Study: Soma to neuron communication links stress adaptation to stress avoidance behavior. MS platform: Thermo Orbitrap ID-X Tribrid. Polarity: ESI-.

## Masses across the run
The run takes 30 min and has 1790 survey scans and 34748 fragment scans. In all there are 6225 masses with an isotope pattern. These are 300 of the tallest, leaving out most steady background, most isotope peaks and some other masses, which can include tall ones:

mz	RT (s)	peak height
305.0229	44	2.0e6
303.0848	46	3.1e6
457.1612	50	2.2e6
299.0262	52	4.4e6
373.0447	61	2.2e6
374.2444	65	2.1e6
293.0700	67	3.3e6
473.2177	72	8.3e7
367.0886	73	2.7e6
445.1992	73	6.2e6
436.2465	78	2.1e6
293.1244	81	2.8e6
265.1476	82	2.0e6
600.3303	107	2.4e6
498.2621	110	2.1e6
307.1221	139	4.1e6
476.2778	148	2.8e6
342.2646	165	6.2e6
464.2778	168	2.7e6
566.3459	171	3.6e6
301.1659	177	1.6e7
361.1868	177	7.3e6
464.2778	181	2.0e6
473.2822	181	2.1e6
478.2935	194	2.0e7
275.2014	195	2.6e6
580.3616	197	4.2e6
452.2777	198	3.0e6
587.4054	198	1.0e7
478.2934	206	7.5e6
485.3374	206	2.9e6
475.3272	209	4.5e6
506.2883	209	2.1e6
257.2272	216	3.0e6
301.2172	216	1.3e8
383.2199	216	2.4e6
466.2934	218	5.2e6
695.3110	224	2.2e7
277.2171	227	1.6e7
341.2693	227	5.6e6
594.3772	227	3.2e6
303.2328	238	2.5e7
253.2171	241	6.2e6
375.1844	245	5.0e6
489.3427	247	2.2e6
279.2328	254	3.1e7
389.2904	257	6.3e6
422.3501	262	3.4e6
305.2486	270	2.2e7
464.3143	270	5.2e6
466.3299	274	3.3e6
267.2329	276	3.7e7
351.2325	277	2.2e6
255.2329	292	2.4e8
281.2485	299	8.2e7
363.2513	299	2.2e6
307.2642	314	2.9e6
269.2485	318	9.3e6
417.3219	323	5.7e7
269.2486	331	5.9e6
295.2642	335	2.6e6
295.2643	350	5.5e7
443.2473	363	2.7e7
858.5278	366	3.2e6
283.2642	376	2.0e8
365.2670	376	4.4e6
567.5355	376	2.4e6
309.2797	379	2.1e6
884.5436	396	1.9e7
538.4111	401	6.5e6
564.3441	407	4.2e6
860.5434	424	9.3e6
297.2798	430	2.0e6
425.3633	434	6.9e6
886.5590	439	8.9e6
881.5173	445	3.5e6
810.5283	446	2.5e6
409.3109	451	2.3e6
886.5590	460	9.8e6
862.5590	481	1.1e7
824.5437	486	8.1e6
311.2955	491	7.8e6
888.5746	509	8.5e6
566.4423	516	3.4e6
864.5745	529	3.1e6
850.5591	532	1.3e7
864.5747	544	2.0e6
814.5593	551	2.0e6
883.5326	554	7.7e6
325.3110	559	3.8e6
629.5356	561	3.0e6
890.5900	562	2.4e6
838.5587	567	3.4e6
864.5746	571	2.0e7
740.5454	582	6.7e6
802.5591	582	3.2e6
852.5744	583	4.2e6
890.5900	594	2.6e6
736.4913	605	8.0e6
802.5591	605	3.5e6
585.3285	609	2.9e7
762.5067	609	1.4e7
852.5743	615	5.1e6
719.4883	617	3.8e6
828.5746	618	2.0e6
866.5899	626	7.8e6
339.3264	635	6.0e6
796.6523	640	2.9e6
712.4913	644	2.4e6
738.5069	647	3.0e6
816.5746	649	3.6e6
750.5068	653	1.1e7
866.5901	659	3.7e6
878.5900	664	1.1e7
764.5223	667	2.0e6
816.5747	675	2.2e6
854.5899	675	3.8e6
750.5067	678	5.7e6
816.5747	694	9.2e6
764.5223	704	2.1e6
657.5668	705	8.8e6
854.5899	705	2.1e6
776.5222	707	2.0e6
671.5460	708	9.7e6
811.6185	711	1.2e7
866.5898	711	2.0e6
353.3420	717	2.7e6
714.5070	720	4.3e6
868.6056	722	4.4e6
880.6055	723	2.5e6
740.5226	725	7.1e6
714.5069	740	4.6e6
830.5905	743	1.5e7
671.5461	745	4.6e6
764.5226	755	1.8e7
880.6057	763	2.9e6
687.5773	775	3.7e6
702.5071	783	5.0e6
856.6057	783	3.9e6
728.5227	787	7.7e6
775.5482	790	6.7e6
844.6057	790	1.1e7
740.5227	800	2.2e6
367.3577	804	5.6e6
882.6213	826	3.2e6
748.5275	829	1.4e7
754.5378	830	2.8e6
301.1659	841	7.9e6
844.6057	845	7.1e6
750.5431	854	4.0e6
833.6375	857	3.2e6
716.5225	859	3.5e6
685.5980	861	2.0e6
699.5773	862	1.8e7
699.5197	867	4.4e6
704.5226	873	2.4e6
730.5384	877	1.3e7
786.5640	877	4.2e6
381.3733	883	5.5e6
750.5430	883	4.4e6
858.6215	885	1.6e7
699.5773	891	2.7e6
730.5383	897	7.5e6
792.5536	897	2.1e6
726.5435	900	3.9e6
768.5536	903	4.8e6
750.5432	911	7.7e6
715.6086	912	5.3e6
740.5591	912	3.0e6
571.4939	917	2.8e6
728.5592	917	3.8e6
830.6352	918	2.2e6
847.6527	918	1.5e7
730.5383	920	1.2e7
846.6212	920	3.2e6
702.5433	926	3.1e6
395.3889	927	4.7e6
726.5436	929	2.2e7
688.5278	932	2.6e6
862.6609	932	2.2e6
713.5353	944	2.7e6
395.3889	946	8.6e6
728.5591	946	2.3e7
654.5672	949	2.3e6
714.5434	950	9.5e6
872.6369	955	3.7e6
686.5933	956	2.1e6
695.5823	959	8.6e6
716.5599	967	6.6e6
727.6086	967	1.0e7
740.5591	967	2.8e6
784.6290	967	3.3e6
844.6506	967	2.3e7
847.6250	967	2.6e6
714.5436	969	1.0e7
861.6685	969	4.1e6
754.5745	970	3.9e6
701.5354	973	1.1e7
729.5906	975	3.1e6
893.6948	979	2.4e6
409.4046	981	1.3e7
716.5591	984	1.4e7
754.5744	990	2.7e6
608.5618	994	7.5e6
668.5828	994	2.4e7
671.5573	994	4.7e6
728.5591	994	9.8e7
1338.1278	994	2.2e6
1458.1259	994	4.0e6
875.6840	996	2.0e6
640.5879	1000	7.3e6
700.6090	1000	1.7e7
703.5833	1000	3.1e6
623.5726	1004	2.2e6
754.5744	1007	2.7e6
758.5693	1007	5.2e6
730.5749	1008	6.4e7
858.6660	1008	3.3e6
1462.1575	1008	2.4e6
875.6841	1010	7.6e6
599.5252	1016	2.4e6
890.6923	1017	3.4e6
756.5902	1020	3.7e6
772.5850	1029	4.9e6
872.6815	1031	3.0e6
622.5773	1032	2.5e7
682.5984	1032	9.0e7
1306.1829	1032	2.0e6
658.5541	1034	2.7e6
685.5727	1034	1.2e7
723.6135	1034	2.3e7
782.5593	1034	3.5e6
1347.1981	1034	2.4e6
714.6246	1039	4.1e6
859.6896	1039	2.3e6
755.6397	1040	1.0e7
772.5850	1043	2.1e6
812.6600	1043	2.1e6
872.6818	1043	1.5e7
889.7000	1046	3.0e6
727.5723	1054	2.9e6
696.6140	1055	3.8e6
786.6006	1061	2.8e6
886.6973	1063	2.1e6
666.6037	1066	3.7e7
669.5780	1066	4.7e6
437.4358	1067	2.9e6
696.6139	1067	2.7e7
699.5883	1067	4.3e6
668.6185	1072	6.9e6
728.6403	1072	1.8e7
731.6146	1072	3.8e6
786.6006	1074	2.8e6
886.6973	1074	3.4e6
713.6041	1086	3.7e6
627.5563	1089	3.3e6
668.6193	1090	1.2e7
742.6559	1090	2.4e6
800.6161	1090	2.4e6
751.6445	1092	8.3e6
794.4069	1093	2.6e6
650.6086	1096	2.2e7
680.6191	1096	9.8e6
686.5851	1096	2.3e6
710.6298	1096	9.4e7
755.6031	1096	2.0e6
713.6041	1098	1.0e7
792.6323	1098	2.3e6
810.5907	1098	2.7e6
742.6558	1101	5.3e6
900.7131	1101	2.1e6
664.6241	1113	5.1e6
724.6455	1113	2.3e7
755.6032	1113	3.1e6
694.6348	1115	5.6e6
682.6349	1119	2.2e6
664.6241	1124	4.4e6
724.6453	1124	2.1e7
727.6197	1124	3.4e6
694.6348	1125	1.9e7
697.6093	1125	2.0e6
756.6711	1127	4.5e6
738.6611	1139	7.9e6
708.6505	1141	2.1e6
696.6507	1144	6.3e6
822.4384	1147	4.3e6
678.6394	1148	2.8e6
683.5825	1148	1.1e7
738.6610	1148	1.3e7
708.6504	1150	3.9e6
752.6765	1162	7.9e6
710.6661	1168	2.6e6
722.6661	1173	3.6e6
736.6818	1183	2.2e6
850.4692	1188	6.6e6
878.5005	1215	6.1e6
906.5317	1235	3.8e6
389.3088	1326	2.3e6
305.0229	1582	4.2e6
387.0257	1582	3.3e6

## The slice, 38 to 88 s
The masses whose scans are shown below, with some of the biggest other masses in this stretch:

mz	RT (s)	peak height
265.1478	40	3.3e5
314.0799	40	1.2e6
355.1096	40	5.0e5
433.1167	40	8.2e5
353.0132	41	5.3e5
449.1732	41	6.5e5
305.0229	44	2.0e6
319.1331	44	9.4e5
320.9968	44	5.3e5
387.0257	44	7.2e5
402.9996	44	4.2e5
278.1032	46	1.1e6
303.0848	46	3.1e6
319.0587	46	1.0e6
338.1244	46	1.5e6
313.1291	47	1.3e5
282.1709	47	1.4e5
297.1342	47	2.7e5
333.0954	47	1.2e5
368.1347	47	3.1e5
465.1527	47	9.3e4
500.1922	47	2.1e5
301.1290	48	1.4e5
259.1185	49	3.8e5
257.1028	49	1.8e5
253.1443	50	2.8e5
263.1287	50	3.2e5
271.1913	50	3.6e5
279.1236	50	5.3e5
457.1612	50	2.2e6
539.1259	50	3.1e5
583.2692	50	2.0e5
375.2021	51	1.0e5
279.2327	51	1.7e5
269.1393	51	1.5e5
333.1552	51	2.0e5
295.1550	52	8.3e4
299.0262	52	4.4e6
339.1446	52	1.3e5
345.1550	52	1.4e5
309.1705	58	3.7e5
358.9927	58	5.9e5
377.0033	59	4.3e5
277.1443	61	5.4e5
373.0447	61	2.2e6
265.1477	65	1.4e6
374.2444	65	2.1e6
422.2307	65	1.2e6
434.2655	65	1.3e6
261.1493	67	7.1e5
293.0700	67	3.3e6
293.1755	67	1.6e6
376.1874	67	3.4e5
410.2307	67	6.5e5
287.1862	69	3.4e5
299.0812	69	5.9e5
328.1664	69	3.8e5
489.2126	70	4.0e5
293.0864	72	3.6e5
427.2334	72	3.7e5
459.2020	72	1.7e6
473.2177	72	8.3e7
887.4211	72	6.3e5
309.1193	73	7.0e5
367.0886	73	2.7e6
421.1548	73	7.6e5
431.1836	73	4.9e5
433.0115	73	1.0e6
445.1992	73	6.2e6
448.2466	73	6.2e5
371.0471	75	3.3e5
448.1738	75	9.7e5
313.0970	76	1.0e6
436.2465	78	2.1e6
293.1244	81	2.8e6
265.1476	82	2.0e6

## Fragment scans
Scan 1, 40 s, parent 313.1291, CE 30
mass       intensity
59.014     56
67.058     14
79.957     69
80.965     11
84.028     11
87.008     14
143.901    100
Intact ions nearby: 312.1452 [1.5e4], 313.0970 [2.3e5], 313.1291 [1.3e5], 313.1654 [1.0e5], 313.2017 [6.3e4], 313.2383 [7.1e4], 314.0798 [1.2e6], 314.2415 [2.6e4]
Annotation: Tentative composition C15H21O7-. This scan alone may not settle the call. Much of the strong signal is not assigned to this ion. The spectrum may be mixed.

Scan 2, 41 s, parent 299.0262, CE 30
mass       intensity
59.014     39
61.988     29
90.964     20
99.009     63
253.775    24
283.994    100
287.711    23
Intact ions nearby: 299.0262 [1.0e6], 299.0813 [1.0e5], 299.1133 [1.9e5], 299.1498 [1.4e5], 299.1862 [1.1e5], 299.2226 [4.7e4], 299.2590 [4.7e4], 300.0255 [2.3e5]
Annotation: No confident formula. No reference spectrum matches.

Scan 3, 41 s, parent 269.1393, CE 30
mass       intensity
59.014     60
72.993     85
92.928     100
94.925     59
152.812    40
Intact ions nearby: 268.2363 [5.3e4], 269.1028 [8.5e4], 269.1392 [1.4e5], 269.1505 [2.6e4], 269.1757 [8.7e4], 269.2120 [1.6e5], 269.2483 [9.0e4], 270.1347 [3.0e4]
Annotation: Tentative composition C14H21O5-. This scan alone may not settle the call. The spectrum may be mixed.

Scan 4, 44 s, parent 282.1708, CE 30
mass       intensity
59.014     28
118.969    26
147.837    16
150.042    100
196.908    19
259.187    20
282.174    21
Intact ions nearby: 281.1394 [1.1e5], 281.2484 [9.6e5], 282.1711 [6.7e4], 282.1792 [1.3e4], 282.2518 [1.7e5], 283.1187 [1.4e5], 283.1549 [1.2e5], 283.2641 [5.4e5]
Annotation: Tentative composition C15H24NO4-. This scan alone may not settle the call. The spectrum may be mixed.

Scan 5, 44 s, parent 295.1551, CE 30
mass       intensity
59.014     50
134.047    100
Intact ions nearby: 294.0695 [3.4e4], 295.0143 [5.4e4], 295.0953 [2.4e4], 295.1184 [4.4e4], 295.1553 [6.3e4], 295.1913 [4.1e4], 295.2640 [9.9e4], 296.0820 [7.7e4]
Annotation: The ion is C16H23O5-. This scan alone may not settle the call. The spectrum may be mixed.

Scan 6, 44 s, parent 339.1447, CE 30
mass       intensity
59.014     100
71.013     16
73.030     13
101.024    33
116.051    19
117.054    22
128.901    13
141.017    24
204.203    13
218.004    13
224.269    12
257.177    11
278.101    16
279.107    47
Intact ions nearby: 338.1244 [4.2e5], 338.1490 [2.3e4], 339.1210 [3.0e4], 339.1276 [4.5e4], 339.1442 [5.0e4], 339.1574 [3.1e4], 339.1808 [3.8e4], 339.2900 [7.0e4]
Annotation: Tentative composition C17H23O7-. This scan alone may not settle the call. The spectrum may be mixed.

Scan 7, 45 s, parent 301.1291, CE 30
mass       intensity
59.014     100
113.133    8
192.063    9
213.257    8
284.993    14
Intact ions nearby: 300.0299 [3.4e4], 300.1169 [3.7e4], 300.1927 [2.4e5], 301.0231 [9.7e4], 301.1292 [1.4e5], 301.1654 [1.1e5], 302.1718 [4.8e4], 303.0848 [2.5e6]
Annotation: Tentative composition C14H21O7-. Confidence 0.68. The spectrum may be mixed.
Assigned peaks:
- 113.133 C8H17-
- 59.014 C2H3O2-

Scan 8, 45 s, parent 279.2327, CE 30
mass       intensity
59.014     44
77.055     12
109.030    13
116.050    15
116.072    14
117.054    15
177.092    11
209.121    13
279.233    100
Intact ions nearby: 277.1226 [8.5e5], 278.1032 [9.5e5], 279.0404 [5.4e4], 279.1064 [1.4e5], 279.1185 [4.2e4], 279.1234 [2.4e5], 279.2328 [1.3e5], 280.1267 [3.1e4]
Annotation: The ion is C18H31O2-. This scan alone may not settle the call. The spectrum may be mixed.

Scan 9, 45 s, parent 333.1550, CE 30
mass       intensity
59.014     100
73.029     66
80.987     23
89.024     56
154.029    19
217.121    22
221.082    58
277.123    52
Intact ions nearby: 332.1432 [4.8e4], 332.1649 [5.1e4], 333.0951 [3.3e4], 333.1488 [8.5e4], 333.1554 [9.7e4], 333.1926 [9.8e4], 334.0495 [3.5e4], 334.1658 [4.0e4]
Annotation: Tentative composition C15H25O8-. Confidence 0.69. The spectrum may be mixed.
Assigned peaks:
- 221.082 C12H13O4-
- 89.024 C3H5O3-
- 73.029 C3H5O2-
- 59.014 C2H3O2-

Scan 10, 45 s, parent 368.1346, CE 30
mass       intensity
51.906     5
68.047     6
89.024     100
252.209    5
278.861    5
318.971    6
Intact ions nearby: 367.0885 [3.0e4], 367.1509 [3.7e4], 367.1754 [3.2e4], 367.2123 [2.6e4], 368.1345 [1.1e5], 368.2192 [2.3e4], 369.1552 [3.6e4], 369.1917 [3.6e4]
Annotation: Tentative composition C17H22NO8-. Confidence 0.65.
Assigned peaks:
- 89.024 C3H5O3-

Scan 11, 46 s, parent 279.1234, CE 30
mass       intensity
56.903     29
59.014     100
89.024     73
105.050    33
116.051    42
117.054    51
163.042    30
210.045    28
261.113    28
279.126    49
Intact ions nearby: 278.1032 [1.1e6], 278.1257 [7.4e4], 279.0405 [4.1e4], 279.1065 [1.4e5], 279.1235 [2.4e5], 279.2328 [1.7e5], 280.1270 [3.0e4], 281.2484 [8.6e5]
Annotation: Tentative composition C15H19O5-. The spectrum may be mixed.

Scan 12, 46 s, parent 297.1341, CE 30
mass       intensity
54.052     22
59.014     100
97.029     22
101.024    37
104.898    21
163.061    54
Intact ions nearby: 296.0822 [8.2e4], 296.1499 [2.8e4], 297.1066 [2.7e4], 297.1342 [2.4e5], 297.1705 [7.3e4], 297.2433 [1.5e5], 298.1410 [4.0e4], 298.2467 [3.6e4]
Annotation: Tentative composition C15H21O6-. Another ion of the same compound would help confirm this. Confidence 0.84. The spectrum may be mixed.
Assigned peaks:
- 163.061 C6H11O5-
- 101.024 C4H5O3-
- 97.029 C5H5O2-
- 59.014 C2H3O2-

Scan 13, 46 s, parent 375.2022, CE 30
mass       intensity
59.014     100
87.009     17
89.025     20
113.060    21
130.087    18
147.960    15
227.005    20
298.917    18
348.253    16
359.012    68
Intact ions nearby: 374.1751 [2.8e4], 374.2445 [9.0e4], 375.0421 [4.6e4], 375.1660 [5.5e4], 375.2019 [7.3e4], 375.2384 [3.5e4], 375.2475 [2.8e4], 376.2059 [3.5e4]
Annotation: No confident formula. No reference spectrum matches. The spectrum may be mixed.

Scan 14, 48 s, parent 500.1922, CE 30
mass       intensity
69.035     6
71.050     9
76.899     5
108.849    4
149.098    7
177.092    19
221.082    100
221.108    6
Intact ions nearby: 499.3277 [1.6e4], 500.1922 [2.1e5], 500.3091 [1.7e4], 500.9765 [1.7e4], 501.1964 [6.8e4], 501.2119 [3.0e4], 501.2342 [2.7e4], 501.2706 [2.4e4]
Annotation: No confident formula. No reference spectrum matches.

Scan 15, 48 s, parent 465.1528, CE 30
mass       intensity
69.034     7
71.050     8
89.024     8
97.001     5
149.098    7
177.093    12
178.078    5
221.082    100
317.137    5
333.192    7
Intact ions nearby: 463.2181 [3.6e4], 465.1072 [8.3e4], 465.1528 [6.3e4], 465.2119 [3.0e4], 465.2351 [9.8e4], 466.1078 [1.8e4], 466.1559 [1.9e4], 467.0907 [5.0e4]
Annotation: No confident formula. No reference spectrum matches. The spectrum may be mixed.

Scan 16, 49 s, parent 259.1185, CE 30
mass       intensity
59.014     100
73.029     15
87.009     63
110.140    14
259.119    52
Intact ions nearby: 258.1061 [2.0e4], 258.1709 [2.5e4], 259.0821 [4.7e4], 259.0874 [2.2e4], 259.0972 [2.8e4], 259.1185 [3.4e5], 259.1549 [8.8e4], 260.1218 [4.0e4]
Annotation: The ion is C12H19O6-. Confidence 0.99.
Assigned peaks:
- 259.119 C12H19O6- (precursor)
- 87.009 C3H3O3-
- 73.029 C3H5O2-
- 59.014 C2H3O2-

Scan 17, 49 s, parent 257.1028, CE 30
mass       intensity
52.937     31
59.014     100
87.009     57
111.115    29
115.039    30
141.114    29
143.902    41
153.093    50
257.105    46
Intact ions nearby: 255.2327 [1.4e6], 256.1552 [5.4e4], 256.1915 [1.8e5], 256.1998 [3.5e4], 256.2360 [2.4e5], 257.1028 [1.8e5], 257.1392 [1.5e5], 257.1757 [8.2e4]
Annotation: The ion is C12H17O6-. Confidence 0.93.
Assigned peaks:
- 257.105 C12H17O6- (precursor)
- 153.093 C9H13O2-
- 115.039 C5H7O3-
- 87.009 C3H3O3-
- 59.014 C2H3O2-

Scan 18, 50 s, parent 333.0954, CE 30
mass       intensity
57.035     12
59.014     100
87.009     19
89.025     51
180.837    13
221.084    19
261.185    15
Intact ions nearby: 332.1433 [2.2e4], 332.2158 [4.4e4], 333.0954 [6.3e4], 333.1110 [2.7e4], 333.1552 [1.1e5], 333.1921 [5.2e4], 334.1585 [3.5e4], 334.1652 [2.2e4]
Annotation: No confident formula. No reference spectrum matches. The spectrum may be mixed.

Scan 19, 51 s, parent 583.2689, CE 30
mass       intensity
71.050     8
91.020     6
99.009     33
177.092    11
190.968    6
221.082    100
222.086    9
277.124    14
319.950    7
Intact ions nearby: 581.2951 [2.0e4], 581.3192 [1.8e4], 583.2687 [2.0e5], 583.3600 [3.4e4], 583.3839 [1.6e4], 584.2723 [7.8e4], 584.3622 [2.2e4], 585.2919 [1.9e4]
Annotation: No confident formula. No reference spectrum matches.

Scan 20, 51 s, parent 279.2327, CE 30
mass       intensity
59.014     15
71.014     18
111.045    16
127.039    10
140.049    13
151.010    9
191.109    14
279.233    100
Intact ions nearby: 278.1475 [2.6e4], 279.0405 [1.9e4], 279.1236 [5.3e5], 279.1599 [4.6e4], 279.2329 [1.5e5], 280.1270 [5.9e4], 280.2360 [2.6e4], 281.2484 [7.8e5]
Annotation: The ion is C18H31O2-. Confidence 0.95.
Assigned peaks:
- 279.233 C18H31O2- (precursor)
- 111.045 C6H7O2-
- 71.014 C3H3O2-
- 59.014 C2H3O2-

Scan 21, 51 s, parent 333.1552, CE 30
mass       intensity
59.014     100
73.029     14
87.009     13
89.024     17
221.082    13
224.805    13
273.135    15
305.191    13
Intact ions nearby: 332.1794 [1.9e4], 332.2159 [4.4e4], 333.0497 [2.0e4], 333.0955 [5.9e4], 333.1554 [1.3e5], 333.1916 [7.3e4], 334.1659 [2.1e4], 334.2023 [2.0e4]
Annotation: The ion is C15H25O8-. Confidence 0.98.
Assigned peaks:
- 273.135 C13H21O6- (C2H4O2 lost)
- 221.082 C12H13O4-
- 89.024 C3H5O3-
- 87.009 C3H3O3-
- 73.029 C3H5O2-
- 59.014 C2H3O2-

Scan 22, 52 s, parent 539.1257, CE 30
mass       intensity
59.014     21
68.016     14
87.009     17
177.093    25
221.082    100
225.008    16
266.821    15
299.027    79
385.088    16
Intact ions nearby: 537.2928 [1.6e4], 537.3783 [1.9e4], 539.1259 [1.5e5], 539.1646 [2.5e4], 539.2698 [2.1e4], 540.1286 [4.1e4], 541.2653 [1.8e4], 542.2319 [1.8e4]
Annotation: No confident formula. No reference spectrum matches.

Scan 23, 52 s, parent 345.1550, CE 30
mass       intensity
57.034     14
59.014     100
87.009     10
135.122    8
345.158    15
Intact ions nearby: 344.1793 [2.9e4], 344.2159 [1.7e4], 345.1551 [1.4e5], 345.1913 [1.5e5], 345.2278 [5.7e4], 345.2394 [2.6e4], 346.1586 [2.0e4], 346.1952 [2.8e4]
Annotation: The ion is C16H25O8-. Confidence 0.99.
Assigned peaks:
- 345.158 C16H25O8- (precursor)
- 87.009 C3H3O3-
- 59.014 C2H3O2-
- 57.034 C3H5O-

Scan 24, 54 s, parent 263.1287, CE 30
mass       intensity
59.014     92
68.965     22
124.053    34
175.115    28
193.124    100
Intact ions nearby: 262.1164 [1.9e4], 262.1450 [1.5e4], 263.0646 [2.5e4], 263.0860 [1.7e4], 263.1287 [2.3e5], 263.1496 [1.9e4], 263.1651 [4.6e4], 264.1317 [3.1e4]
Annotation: The ion is C15H19O4-. Confidence 0.95.
Assigned peaks:
- 193.124 C12H17O2- (C3H2O2 lost)
- 124.053 C7H8O2-•
- 59.014 C2H3O2-

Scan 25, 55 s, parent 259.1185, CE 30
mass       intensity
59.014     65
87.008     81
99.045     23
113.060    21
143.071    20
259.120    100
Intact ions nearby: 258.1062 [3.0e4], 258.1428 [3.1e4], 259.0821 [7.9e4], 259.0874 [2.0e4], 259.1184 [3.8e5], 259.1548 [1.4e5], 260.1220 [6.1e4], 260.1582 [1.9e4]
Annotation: The ion is C12H19O6-. Confidence 0.99.
Assigned peaks:
- 259.120 C12H19O6- (precursor)
- 143.071 C7H11O3-
- 113.060 C6H9O2-
- 99.045 C5H7O2-
- 87.008 C3H3O3-
- 59.014 C2H3O2-

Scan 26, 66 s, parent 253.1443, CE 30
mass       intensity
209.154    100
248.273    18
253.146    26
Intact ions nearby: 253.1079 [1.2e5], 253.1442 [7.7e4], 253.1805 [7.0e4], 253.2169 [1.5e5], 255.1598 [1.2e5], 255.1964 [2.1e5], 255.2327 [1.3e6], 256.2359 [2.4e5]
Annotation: Ion C14H21O4-, likely [M-H]- of C14H22O4; structure open. This scan alone may not settle the call. Confidence 0.81. The spectrum may be mixed.
Assigned peaks:
- 253.146 C14H21O4- (precursor)
- 209.154 C13H21O2- (CO2 lost)
Candidates for C14H22O4 [M-H]-, with the chance of each:
- C=C1C(=O)OC(CCCCCCCC)C1C(=O)O, p=0.23
- 4-methyl-2-octyl-5-oxo-2H-furan-3-carboxylic acid, CCCCCCCCC1OC(=O)C(C)=C1C(=O)O, p=0.04
- not listed, p=0.73

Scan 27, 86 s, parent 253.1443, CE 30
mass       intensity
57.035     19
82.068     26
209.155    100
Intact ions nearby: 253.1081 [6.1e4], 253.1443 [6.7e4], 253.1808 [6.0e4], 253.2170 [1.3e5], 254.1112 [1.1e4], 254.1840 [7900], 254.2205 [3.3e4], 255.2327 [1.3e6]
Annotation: Ion C14H21O4-, likely [M-H]- of C14H22O4; structure open. Confidence 0.95.
Assigned peaks:
- 209.155 C13H21O2- (CO2 lost)
- 57.035 C3H5O-
Candidates for C14H22O4 [M-H]-, with the chance of each:
- C=C1C(=O)OC(CCCCCCCC)C1C(=O)O, p=0.32
- not listed, p=0.68

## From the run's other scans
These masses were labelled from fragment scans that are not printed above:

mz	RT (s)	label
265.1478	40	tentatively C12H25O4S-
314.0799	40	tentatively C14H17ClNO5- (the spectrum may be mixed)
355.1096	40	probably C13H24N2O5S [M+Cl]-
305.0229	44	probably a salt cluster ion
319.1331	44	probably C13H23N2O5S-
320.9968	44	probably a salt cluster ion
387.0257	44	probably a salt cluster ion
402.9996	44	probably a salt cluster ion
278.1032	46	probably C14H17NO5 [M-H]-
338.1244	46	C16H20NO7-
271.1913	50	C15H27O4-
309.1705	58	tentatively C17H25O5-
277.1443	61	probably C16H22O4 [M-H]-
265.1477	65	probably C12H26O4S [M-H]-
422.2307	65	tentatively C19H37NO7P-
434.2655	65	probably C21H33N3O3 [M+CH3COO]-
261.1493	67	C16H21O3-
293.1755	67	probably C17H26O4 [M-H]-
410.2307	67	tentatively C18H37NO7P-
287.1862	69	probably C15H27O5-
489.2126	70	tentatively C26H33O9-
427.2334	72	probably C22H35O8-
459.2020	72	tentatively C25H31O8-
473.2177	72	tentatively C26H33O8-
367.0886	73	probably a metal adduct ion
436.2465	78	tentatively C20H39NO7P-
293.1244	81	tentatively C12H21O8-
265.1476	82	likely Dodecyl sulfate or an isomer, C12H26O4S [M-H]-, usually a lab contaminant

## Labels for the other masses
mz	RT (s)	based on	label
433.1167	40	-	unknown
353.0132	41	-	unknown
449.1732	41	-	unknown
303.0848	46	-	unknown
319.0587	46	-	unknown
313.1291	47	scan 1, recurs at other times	tentatively C15H21O7- (the spectrum may be mixed) (perhaps background, or a peak's tail)
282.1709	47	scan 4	tentatively C15H24NO4- (the spectrum may be mixed)
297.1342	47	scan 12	tentatively C15H21O6- (the spectrum may be mixed)
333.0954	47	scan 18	unknown
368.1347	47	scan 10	tentatively C17H22NO8-
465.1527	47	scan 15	unknown
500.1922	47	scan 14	unknown
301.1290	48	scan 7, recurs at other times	tentatively C14H21O7- (the spectrum may be mixed) (perhaps background, or a peak's tail)
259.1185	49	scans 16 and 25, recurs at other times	C12H19O6- (perhaps background, or a peak's tail)
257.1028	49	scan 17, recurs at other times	C12H17O6- (perhaps background, or a peak's tail)
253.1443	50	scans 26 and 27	probably C14H22O4 [M-H]- (the spectrum may be mixed)
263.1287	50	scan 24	C15H19O4-
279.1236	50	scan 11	tentatively C15H19O5- (the spectrum may be mixed)
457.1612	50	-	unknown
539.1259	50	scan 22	unknown
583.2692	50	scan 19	unknown
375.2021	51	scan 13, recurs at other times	unknown (perhaps background, or a peak's tail)
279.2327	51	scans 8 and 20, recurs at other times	probably C18H31O2- (the spectrum may be mixed) (perhaps background, or a peak's tail)
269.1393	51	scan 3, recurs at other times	tentatively C14H21O5- (the spectrum may be mixed) (perhaps background, or a peak's tail)
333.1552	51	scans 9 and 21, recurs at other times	tentatively C15H25O8- (the spectrum may be mixed) (perhaps background, or a peak's tail)
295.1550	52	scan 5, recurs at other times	probably C16H23O5- (the spectrum may be mixed) (perhaps background, or a peak's tail)
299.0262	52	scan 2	unknown
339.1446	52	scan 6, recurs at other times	tentatively C17H23O7- (the spectrum may be mixed) (perhaps background, or a peak's tail)
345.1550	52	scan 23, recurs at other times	C16H25O8- (perhaps background, or a peak's tail)
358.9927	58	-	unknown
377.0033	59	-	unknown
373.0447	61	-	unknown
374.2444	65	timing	probably [M-H]- of the molecule that gives 434.2655 (C21H33N3O3)
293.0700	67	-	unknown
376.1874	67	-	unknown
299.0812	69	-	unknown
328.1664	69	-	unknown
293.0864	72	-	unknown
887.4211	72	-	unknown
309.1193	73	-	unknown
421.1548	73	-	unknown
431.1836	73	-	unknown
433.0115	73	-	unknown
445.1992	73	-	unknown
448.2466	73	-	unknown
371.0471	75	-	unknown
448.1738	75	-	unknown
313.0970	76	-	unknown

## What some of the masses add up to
- At 65 s, 2 masses probably come from one molecule, C21H33N3O3: 434.2655 [M+CH3COO]- and 374.2444 [M-H]-.